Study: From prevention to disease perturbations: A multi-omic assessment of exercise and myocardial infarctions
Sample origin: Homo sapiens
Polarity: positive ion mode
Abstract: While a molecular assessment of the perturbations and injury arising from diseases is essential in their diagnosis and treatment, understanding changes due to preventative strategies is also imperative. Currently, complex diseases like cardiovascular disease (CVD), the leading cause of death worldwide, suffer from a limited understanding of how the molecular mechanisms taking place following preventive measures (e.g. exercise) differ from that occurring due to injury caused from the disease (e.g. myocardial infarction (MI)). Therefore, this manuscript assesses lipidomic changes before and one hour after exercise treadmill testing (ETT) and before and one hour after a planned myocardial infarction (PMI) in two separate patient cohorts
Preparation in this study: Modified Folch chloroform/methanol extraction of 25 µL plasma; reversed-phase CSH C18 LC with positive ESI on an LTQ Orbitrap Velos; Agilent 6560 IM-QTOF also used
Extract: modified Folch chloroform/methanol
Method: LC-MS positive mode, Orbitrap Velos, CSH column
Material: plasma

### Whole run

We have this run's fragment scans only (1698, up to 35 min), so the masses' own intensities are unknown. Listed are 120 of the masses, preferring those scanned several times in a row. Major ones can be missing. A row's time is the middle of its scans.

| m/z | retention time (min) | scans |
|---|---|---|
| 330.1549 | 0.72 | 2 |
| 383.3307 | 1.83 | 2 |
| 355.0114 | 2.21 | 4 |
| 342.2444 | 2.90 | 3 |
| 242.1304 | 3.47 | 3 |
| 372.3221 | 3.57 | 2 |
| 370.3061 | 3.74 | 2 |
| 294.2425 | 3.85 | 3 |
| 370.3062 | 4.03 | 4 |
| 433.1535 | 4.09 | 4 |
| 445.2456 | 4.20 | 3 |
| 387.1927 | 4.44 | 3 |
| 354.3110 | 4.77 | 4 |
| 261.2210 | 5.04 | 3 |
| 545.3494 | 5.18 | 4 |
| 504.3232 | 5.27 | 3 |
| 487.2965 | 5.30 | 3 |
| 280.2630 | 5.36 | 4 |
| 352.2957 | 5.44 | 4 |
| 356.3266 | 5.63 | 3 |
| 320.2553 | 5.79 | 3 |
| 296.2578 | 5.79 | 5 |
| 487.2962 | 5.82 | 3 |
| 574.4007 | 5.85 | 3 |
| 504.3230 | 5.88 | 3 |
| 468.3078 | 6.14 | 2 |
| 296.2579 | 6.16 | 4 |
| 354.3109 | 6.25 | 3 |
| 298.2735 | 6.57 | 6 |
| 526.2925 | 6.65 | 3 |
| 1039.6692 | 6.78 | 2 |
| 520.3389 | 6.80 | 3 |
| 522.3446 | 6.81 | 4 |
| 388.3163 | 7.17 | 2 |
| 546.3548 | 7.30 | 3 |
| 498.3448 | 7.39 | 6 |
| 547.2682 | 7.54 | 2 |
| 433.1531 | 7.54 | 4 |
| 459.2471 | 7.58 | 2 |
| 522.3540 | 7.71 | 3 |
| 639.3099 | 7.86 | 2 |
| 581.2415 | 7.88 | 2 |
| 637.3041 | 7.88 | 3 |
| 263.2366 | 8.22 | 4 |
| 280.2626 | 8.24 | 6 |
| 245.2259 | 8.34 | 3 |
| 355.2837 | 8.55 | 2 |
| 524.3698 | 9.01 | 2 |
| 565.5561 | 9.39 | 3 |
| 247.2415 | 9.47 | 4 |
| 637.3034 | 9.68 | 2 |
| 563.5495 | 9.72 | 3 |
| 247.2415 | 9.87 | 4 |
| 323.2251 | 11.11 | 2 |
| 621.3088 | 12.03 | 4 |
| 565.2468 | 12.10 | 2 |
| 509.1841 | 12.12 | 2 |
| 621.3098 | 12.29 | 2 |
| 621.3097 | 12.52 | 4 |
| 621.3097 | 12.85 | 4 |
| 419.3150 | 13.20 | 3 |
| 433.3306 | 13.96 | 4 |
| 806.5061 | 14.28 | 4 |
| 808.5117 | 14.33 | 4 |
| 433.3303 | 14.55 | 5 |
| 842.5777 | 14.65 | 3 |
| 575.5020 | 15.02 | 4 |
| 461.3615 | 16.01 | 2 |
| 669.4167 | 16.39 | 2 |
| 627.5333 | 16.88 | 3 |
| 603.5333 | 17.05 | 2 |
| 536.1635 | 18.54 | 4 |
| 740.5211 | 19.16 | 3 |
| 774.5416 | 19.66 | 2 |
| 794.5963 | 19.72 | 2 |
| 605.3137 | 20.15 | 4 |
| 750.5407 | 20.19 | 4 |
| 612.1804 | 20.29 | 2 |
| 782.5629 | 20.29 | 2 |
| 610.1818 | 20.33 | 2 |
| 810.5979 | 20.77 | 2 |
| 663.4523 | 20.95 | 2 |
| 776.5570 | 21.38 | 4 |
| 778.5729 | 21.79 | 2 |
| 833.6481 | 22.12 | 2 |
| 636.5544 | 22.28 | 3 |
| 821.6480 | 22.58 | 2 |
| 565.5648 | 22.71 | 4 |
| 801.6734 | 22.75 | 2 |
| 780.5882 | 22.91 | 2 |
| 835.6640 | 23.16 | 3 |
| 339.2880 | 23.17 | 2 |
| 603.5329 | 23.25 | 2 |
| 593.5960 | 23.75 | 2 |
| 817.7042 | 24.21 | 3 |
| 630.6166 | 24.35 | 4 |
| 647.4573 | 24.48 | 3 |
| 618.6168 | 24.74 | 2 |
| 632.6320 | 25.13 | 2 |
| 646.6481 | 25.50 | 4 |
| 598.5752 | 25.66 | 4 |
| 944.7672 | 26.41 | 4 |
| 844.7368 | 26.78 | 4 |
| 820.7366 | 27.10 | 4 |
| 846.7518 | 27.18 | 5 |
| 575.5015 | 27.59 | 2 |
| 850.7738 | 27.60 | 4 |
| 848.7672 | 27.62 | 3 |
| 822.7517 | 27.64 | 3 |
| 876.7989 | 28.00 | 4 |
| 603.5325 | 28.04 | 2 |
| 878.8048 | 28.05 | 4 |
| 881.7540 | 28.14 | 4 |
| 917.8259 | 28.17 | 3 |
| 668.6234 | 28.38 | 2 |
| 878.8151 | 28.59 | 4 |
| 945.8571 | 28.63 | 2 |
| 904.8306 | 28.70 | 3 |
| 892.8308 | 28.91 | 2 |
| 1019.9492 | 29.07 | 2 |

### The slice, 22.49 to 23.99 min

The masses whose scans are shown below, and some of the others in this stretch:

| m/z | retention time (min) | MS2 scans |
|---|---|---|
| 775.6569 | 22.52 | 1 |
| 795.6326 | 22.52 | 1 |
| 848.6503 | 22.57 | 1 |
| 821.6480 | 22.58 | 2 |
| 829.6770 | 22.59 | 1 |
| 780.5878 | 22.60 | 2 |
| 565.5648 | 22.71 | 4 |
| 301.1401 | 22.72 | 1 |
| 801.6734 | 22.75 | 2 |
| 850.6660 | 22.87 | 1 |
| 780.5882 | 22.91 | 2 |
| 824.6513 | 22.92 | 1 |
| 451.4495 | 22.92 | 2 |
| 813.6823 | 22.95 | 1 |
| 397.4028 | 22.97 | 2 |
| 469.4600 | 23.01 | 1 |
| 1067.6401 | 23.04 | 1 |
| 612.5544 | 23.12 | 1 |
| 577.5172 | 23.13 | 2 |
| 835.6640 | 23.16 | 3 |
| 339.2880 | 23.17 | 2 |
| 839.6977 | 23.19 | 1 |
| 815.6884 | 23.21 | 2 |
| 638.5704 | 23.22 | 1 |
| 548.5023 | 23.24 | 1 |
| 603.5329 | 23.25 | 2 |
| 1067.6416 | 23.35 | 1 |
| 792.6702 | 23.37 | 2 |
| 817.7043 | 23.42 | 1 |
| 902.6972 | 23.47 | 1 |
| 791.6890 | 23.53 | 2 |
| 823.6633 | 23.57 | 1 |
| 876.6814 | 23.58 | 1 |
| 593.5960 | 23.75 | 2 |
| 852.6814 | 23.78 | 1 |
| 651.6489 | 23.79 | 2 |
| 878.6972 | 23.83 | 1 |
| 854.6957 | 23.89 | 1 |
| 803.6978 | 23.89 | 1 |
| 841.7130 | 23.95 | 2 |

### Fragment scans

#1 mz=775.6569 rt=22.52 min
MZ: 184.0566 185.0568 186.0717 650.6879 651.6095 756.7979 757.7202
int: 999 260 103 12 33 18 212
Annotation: Best ion formula, uncertain: C44H90N2O6P+. What was isolated is the M+2 isotope of that ion.

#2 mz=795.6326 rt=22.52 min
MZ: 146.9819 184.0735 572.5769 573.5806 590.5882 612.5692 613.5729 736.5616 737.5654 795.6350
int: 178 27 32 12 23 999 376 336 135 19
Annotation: Likely formula C44H89N2O6P ([M+Na]+, ion C44H89N2NaO6P+). Class: Sphingolipids.
Peak formulas, by exact mass: 795.6350: C44H89N2NaO6P+ precursor; 736.5616: C41H80NNaO6P+; 146.9819: C2H5NaO4P+

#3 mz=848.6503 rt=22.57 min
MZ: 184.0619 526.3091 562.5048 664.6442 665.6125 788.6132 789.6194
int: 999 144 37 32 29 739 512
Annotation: Best ion formula, uncertain: C50H91NO7P+. This scan alone may not settle the call.

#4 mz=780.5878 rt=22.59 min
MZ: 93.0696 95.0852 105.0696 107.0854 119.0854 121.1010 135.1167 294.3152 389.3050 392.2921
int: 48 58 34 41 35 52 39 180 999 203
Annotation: Composition C45H83NO7P+; not identified further. Class: Glycerophospholipids.
Peak formulas, by exact mass: 392.2921: C20H43NO4P+; 389.3050: C25H41O3+; 294.3152: C20H40N+; 121.1010: C9H13+; 107.0854: C8H11+; 95.0852: C7H11+; 93.0696: C7H9+

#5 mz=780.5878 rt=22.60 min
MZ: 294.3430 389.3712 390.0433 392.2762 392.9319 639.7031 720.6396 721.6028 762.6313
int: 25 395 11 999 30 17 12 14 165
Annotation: Composition C45H83NO7P+; not identified further. This scan alone may not settle the call.

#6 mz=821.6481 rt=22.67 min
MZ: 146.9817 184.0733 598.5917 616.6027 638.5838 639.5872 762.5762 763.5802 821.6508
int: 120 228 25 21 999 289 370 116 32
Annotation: Likely formula C46H91N2O6P ([M+Na]+, ion C46H91N2NaO6P+). Class: Sphingolipids.
Peak formulas, by exact mass: 821.6508: C46H91N2NaO6P+ precursor; 762.5762: C43H82NNaO6P+; 638.5838: C41H77NNaO2+; 146.9817: C2H5NaO4P+

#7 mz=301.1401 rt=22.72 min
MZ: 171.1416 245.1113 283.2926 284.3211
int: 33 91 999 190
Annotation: Best ion formula, uncertain: C16H22NaO4+.

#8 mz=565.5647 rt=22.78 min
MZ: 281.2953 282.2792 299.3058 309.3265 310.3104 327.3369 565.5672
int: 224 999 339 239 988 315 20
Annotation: [M+H]+ of C36H72N2O2; probably N-[2-(hexadecanoylamino)ethyl]octadecanamide, CCCCCCCCCCCCCCCCCC(=O)NCCNC(=O)CCCCCCCCCCCCCCC or a near isomer. Class: Fatty Acyls.
Peak formulas, by exact mass: 565.5672: C36H73N2O2+ precursor; 327.3369: C20H43N2O+; 310.3104: C20H40NO+; 309.3265: C20H41N2+; 299.3058: C18H39N2O+; 282.2792: C18H36NO+; 281.2953: C18H37N2+

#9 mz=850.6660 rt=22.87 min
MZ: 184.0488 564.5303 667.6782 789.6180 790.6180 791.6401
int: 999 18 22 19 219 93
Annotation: Best ion formula, uncertain: C50H93NO7P+. This scan alone may not settle the call.

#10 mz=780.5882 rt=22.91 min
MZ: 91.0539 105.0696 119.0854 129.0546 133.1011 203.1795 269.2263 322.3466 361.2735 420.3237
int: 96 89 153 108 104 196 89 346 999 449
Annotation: Composition C45H83NO7P+; not identified further. Class: Glycerophospholipids.
Peak formulas, by exact mass: 420.3237: C22H47NO4P+; 361.2735: C23H37O3+; 322.3466: C22H44N+; 269.2263: C20H29+; 203.1795: C15H23+; 133.1011: C10H13+; 129.0546: C6H9O3+; 119.0854: C9H11+; 105.0696: C8H9+; 91.0539: C7H7+

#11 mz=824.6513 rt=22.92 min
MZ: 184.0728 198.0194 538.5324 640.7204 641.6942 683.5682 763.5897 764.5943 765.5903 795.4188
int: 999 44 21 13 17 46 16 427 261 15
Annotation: ether phosphatidylcholine; PC O-40:4; C48H90NO7P; [M+H]+.
Peak formulas, by exact mass: 764.5943: C45H83NO6P+; 184.0728: C5H15NO4P+

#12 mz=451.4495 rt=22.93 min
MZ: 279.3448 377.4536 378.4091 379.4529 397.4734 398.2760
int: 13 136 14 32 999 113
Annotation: Best ion formula, uncertain: C30H59O2+. This ion alone may not settle the call. Some main peaks are unassigned, so the spectrum may be mixed.

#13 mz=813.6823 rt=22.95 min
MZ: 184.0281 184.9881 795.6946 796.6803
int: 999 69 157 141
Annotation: Likely the lipid SM 42:2;O2 (C47H93N2O6P, [M+H]+). This scan alone may not settle the call.
Peak formulas, by exact mass: 184.0281: C8H9O3P+•

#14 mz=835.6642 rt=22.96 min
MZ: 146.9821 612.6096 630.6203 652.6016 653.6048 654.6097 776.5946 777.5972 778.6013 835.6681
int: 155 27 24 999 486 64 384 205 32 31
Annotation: [M+Na]+ of SM 42:2;O2, C47H93N2O6P.
Peak formulas, by exact mass: 835.6681: C47H93N2NaO6P+ precursor; 776.5946: C44H84NNaO6P+; 146.9821: C2H5NaO4P+

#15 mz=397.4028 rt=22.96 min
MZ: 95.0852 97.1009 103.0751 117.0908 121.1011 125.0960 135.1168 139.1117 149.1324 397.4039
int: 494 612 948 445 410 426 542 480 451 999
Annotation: Best ion formula, uncertain: C26H53O2+. Class: Fatty Acyls.
Peak formulas, by exact mass: 397.4039: C26H53O2+ precursor; 149.1324: C11H17+; 139.1117: C9H15O+; 135.1168: C10H15+; 125.0960: C8H13O+; 121.1011: C9H13+; 117.0908: C6H13O2+; 103.0751: C5H11O2+; 97.1009: C7H13+; 95.0852: C7H11+

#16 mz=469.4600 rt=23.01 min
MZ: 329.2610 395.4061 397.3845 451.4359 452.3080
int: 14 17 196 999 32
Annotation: Composition C30H61O3+; not identified further. This scan alone may not settle the call. Some main peaks are unassigned, so the spectrum may be mixed.

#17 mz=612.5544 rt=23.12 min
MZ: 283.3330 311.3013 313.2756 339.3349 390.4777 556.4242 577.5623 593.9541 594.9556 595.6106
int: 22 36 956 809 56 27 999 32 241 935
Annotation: Best ion formula, uncertain: C37H74NO5+.

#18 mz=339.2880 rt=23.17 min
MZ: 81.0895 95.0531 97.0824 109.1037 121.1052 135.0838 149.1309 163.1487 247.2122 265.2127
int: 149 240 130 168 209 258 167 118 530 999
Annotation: Composition C21H39O3+; not identified further. This scan alone may not settle the call. Some main peaks are unassigned, so the spectrum may be mixed.

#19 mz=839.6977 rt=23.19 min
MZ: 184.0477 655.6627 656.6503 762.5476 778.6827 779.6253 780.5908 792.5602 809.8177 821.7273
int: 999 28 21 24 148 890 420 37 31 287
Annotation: Best ion formula, uncertain: C49H96N2O6P+. This scan alone may not settle the call.

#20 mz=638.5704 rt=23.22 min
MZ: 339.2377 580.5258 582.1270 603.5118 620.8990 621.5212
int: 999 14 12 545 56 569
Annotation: Composition C39H76NO5+; not identified further. This scan alone may not settle the call. Some main peaks are unassigned, so the spectrum may be mixed.

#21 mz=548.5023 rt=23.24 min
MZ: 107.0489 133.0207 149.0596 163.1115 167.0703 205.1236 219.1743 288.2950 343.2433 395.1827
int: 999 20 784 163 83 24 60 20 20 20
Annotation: [M+NH4]+ of C35H62O3; probably Irganox 1076, CCCCCCCCCCCCCCCCCCOC(=O)CCc1cc(C(C)(C)C)c(O)c(C(C)(C)C)c1 or a near isomer. Class: Fatty Acyls.
Peak formulas, by exact mass: 219.1743: C15H23O+; 167.0703: C9H11O3+; 163.1115: C11H15O+; 149.0596: C9H9O2+; 107.0489: C7H7O+

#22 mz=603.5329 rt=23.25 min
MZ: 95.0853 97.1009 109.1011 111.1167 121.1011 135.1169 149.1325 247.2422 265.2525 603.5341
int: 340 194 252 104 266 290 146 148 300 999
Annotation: Likely formula C39H72O5 ([M+H-H2O]+, ion C39H71O4+). Class: Glycerolipids.
Peak formulas, by exact mass: 603.5341: C39H71O4+ precursor; 265.2525: C18H33O+; 247.2422: C18H31+; 149.1325: C11H17+; 135.1169: C10H15+; 121.1011: C9H13+; 111.1167: C8H15+; 109.1011: C8H13+; 97.1009: C7H13+; 95.0853: C7H11+

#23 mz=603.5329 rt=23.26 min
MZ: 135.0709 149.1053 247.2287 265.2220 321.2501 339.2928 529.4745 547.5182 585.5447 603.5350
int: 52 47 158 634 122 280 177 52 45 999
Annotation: Best ion formula, uncertain: C39H71O4+.

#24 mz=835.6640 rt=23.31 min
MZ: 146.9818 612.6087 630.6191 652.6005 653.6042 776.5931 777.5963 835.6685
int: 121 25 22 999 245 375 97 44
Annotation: [M+Na]+ of SM 42:2;O2, C47H93N2O6P.
Peak formulas, by exact mass: 835.6685: C47H93N2NaO6P+ precursor; 776.5931: C44H84NNaO6P+; 146.9818: C2H5NaO4P+

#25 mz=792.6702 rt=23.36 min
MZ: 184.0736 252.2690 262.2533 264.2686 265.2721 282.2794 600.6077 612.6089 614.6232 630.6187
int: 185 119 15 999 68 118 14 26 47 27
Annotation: Likely the lipid HexCer 42:2;O2 (C48H91NO8, [M+H-H2O]+).
Peak formulas, by exact mass: 614.6232: C42H80NO+; 282.2794: C18H36NO+; 264.2686: C18H34N+; 252.2690: C17H34N+

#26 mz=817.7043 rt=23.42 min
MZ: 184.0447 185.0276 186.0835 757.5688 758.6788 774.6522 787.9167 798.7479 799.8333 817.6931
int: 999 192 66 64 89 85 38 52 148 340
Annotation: Best ion formula, uncertain: C47H96N2O6P+. What was isolated is the M+2 isotope of that ion.

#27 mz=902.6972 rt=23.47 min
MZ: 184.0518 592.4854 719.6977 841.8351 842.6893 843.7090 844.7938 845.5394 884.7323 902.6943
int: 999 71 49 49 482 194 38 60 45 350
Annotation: Tentatively the lipid PC O-44:4 (C52H98NO7P, [M+Na]+). This ion alone may not settle the call.
Peak formulas, by exact mass: 902.6943: C52H98NNaO7P+ precursor; 592.4854: C36H67NO3P+

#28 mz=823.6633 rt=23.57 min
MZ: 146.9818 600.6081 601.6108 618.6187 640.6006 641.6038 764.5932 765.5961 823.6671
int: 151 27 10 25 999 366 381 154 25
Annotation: Likely formula C46H93N2O6P ([M+Na]+, ion C46H93N2NaO6P+). Class: Sphingolipids.
Peak formulas, by exact mass: 823.6671: C46H93N2NaO6P+ precursor; 764.5932: C43H84NNaO6P+; 146.9818: C2H5NaO4P+

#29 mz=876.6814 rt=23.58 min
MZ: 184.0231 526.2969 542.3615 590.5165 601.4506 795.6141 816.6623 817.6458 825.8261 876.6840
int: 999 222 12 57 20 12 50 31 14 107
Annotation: Best ion formula, uncertain: C52H95NO7P+. This scan alone may not settle the call.

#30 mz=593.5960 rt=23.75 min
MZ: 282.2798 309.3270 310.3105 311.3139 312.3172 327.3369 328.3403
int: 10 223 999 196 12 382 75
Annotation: [M+H]+ of C38H76N2O2; probably CCCCCCCCCCCCCCCCCC(=O)NCCNC(=O)CCCCCCCCCCCCCCCCC or a near isomer. Class: Fatty Acyls.
Peak formulas, by exact mass: 327.3369: C20H43N2O+; 310.3105: C20H40NO+; 309.3270: C20H41N2+

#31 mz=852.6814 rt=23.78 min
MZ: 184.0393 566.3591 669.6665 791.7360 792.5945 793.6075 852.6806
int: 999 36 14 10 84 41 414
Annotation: Best ion formula, uncertain: C50H95NO7P+. This scan alone may not settle the call.
Peak formulas, by exact mass: 852.6806: C50H95NO7P+ precursor; 793.6075: C47H86O7P+; 184.0393: C11H6NO2+

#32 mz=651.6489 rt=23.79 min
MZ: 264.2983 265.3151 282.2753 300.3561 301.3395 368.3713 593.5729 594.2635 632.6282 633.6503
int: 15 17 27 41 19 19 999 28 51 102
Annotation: Reads as inorganic or metal-containing ion. This scan alone may not settle the call.

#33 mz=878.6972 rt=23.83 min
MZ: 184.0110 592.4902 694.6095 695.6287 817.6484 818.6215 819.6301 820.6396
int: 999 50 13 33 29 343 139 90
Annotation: Best ion formula, uncertain: C52H97NO7P+. This scan alone may not settle the call. Some main peaks are unassigned, so the spectrum may be mixed.

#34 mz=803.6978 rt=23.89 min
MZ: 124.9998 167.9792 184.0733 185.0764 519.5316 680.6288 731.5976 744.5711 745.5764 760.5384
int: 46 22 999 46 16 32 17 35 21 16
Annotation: Lipid: SM 41:0;O2 (C46H95N2O6P, [M+H]+).
Peak formulas, by exact mass: 184.0733: C5H15NO4P+; 124.9998: C2H6O4P+

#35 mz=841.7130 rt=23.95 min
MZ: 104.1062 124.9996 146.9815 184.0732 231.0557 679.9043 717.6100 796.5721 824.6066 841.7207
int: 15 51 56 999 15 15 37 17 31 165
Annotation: [M+H]+ of SM 44:2;O2, C49H97N2O6P.
Peak formulas, by exact mass: 841.7207: C49H98N2O6P+ precursor; 184.0732: C5H15NO4P+; 124.9996: C2H6O4P+

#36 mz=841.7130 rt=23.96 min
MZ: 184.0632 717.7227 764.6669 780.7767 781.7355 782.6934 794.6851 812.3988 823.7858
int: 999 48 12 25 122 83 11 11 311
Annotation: [M+H]+ of SM 44:2;O2, C49H97N2O6P. This scan alone may not settle the call.
Peak formulas, by exact mass: 717.7227: C47H93N2O2+; 184.0632: C11H8N2O+•

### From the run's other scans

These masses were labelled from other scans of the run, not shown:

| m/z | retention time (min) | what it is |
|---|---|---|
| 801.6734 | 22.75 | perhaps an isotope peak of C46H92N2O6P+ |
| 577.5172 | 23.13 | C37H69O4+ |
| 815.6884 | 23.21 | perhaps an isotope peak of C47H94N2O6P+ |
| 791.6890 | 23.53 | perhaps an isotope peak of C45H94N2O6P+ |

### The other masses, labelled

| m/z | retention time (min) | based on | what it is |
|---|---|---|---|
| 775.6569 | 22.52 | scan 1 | perhaps an isotope peak of C44H90N2O6P+ |
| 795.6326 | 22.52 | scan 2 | probably C44H89N2O6P [M+Na]+ |
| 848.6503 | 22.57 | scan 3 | tentatively C50H91NO7P+ |
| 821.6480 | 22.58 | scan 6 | probably C46H91N2O6P [M+Na]+ |
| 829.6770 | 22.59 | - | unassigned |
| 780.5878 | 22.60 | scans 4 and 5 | C45H83NO7P+ |
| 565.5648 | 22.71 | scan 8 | likely N-[2-(hexadecanoylamino)ethyl]octadecanamide or an isomer, C36H72N2O2 [M+H]+, usually a lab contaminant |
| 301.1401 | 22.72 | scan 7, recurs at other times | tentatively C16H22NaO4+ (perhaps background, or a peak's tail) |
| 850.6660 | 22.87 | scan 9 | tentatively C50H93NO7P+ |
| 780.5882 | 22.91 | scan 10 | C45H83NO7P+ |
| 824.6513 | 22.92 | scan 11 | PC O-40:4, C48H90NO7P [M+H]+ |
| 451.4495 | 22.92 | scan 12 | tentatively C30H59O2+ (the spectrum may be mixed) |
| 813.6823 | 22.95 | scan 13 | likely SM 42:2;O2, C47H93N2O6P [M+H]+ |
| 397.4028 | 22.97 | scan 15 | tentatively C26H53O2+ |
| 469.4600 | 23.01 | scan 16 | probably C30H61O3+ (the spectrum may be mixed) |
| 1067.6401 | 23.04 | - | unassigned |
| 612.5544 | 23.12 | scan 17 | tentatively C37H74NO5+ |
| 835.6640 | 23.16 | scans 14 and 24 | SM 42:2;O2, C47H93N2O6P [M+Na]+ |
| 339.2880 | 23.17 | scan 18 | probably C21H39O3+ (the spectrum may be mixed) |
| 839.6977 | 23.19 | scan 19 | tentatively C49H96N2O6P+ |
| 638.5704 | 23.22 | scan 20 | probably C39H76NO5+ (the spectrum may be mixed) |
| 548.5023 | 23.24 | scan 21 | likely Irganox 1076 or an isomer, C35H62O3 [M+NH4]+, usually a lab contaminant |
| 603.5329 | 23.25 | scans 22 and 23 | probably C39H72O5 [M+H-H2O]+ |
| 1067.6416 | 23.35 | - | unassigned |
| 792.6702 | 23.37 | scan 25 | likely HexCer 42:2;O2, C48H91NO8 [M+H-H2O]+ |
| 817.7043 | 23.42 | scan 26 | perhaps an isotope peak of C47H96N2O6P+ |
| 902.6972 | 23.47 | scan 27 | tentatively PC O-44:4, C52H98NO7P [M+Na]+ |
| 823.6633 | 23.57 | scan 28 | probably C46H93N2O6P [M+Na]+ |
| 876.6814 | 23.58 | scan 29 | tentatively C52H95NO7P+ |
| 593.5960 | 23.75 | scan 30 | likely CCCCCCCCCCCCCCCCCC(=O)NCCNC(=O)CCCCCCCCCCCCCCCCC or an isomer, C38H76N2O2 [M+H]+, usually a lab contaminant |
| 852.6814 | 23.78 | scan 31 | tentatively C50H95NO7P+ |
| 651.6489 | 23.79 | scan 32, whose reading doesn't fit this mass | unassigned |
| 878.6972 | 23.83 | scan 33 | tentatively C52H97NO7P+ (the spectrum may be mixed) |
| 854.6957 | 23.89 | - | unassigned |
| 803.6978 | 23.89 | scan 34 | SM 41:0;O2, C46H95N2O6P [M+H]+ |
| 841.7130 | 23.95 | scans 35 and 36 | SM 44:2;O2, C49H97N2O6P [M+H]+ |